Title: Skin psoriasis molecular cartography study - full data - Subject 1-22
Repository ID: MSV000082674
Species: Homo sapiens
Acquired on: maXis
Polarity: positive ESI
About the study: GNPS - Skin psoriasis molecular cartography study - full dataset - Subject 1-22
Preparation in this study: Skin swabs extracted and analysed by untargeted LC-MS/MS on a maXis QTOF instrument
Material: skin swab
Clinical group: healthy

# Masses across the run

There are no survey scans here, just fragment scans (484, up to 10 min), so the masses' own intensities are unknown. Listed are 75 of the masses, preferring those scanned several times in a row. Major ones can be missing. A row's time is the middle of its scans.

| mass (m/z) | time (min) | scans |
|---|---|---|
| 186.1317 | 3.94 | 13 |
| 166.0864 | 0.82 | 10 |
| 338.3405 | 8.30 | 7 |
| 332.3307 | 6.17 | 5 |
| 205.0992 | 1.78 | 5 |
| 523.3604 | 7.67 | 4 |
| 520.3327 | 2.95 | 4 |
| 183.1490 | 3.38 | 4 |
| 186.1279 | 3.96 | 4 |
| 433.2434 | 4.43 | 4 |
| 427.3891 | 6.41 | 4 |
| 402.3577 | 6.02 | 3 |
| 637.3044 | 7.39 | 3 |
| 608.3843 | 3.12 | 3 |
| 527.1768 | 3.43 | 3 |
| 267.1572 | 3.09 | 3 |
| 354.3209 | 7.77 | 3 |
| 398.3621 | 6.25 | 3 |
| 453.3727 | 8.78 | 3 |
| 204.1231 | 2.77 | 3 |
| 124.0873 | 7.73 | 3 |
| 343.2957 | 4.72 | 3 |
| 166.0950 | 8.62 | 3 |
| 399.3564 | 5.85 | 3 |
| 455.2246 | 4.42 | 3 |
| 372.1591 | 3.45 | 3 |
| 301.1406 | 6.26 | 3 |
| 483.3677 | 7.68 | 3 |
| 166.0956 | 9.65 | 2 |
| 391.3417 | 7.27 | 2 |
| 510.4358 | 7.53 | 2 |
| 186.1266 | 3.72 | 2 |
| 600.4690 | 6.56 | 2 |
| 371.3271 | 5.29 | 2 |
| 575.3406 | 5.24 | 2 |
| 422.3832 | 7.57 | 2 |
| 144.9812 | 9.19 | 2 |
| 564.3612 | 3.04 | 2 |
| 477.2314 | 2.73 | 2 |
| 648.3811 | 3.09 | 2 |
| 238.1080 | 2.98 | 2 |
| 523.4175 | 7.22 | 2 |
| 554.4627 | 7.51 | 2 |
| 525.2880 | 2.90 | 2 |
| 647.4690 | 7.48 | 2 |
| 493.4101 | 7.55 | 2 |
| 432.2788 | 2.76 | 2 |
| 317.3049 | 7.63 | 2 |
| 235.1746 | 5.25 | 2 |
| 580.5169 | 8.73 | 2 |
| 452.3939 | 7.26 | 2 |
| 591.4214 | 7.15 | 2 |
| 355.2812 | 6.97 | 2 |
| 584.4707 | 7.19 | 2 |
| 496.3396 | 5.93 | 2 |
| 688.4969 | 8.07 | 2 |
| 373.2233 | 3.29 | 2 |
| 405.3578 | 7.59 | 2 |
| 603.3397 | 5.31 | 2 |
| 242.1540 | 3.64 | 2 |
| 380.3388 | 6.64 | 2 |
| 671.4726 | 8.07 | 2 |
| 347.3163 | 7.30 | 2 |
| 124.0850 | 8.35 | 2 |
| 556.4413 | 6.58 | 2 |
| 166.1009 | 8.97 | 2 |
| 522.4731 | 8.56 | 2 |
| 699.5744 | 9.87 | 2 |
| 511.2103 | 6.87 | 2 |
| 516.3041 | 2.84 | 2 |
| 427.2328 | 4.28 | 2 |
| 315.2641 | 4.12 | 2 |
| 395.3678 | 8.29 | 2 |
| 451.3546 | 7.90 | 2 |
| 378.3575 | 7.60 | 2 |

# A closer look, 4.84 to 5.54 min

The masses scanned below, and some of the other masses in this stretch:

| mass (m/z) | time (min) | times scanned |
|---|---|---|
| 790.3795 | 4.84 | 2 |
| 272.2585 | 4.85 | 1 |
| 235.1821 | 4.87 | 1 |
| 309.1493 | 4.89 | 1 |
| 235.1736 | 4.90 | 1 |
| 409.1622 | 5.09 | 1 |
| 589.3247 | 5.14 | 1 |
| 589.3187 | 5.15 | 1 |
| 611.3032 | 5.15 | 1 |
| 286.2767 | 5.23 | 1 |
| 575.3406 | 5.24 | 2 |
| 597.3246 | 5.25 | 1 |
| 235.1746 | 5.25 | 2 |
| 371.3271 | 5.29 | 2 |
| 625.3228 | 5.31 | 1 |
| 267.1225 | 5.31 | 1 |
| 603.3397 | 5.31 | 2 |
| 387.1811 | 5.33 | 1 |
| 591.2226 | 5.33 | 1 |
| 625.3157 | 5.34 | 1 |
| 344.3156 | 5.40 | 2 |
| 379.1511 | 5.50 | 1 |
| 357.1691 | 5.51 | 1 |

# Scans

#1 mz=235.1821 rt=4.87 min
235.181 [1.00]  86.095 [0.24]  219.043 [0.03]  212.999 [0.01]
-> Tentative composition C14H23N2O+. This scan alone may not settle the call. Confidence 0.73.
Fragment ions: 235.181 C14H23N2O+ precursor; 86.095 C5H12N+

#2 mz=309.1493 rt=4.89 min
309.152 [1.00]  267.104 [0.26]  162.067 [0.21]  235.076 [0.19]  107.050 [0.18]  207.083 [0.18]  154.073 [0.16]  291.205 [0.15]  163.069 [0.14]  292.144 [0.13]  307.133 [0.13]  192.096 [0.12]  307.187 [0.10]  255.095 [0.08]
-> Neutral losses: C3H6 to 267.104. Low-mass fragments fit 107.050 C7H7O+. Formula: undetermined. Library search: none.

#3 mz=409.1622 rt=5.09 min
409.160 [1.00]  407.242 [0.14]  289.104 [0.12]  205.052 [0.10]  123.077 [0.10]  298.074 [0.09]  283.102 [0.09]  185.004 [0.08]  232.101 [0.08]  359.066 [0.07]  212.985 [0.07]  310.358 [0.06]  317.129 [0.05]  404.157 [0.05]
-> Tentative composition C22H26NaO6+. This scan alone may not settle the call.

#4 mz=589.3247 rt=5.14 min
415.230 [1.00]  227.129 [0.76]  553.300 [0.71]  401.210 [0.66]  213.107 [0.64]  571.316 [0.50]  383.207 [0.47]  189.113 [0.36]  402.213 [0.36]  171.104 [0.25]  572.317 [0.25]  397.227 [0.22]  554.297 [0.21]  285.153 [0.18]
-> Composition C29H49O12+; not identified further. This scan alone may not settle the call.

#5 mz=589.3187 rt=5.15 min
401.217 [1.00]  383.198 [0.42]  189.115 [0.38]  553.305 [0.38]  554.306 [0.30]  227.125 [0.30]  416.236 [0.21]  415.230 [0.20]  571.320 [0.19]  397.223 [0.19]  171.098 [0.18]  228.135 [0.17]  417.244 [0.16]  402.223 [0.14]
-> Composition C29H49O12+; not identified further. This scan alone may not settle the call.

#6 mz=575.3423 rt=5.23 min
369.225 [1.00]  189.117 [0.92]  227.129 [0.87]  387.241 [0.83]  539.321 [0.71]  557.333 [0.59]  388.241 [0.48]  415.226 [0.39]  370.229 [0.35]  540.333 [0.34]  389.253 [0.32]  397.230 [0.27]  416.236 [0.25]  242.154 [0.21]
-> Composition C29H51O11+; not identified further. This scan alone may not settle the call.

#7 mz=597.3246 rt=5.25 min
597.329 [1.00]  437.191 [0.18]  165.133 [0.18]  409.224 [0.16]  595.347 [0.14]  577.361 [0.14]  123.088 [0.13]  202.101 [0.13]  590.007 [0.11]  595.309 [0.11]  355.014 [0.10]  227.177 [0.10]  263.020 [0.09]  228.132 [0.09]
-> Tentative composition C29H50NaO11+. This scan alone may not settle the call.

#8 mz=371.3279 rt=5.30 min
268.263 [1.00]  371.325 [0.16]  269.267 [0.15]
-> Tentative composition C21H43N2O3+. Confidence 0.77.
Fragment ions: 371.325 C21H43N2O3+ precursor; 268.263 C17H34NO+

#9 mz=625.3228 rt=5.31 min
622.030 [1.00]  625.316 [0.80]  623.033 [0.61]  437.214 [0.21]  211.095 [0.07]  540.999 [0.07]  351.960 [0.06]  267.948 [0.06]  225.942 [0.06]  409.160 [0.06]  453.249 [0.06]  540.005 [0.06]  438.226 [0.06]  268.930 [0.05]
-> Tentative composition C30H50NaO12+. This scan alone may not settle the call. Some main peaks are unassigned, so the spectrum may be mixed.

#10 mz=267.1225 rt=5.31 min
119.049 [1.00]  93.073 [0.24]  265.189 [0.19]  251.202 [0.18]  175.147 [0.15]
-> Tentative composition C14H19O5+. Confidence 0.77.
Fragment ions: 119.049 C8H7O+
Possible structures for C14H18O5 [M+H]+ (probability): (4-hydroxy-5-methoxyoxolan-2-yl)methyl 4-methylbenzoate, COC1OC(COC(=O)c2ccc(C)cc2)CC1O, p=10%; something else, p=90%

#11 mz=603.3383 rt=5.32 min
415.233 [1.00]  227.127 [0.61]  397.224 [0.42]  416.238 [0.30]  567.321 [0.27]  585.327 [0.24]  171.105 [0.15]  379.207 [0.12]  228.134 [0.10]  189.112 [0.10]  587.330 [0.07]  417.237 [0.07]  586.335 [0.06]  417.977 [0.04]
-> Tentative composition C30H51O12+.
Fragment ions: 585.327 C30H49O11+; 415.233 C21H35O8+; 397.224 C21H33O7+; 227.127 C12H19O4+; 189.112 C9H17O4+

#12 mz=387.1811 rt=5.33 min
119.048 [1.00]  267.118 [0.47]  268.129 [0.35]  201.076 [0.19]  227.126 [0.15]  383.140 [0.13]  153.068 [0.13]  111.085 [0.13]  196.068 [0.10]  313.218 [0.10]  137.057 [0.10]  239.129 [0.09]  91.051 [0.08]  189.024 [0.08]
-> Tentative composition C22H27O6+. This scan alone may not settle the call. Confidence 0.71.
Fragment ions: 268.129 C14H20O5+•; 267.118 C21H15+; 239.129 C13H19O4+; 201.076 C9H13O5+; 119.048 C8H7O+
Possible structures for C22H26O6 [M+H]+ (probability): Cc1ccc(C2OCC(C(O)C(O)C3COC(c4ccc(C)cc4)O3)O2)cc1, p=7%; O=C(Cc1ccccc1)c1ccc2c(c1)OCCOCCOCCOCCO2, p=3%; something else, p=90%

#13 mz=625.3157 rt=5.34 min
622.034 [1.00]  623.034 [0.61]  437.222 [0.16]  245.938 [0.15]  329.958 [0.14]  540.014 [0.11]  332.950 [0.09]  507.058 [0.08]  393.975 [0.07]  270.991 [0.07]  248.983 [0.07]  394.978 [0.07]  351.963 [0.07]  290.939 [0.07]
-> Tentative composition C30H50NaO12+. This scan alone may not settle the call. Some main peaks are unassigned, so the spectrum may be mixed.

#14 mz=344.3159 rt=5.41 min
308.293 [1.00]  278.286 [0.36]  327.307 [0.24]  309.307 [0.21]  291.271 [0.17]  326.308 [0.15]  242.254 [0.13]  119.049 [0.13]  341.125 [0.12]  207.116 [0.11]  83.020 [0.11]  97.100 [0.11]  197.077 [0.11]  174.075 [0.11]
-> Composition C20H42NO3+; not identified further.

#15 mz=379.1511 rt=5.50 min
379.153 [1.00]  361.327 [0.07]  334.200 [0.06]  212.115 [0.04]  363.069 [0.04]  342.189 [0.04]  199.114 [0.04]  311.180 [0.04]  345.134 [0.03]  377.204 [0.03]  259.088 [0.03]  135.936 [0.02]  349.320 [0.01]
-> Composition C21H24NaO5+; not identified further. Another ion of the same compound would help confirm this.

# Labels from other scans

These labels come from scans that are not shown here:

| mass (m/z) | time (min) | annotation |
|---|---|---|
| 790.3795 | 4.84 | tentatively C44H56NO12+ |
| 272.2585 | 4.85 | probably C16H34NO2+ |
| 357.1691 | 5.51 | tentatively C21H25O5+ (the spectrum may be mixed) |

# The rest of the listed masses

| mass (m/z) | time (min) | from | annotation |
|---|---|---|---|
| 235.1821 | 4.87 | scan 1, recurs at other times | tentatively C14H23N2O+ (perhaps background, or a peak's tail) |
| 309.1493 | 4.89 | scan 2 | unknown |
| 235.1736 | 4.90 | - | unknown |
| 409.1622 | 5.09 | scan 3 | tentatively C22H26NaO6+ |
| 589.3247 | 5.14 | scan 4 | probably C29H49O12+ |
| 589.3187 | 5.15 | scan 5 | probably C29H49O12+ |
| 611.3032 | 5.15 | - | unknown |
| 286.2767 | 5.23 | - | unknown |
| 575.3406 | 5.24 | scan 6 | probably C29H51O11+ |
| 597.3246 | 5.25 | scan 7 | tentatively C29H50NaO11+ |
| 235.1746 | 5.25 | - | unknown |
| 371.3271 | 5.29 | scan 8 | tentatively C21H43N2O3+ |
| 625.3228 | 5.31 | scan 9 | tentatively C30H50NaO12+ (the spectrum may be mixed) |
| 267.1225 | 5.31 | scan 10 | tentatively C14H19O5+ |
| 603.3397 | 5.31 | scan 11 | tentatively C30H51O12+ |
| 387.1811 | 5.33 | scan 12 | tentatively C22H27O6+ |
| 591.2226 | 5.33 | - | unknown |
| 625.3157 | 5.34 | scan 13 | tentatively C30H50NaO12+ (the spectrum may be mixed) |
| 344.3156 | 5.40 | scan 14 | probably C20H42NO3+ |
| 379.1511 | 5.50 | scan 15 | probably C21H24NaO5+ |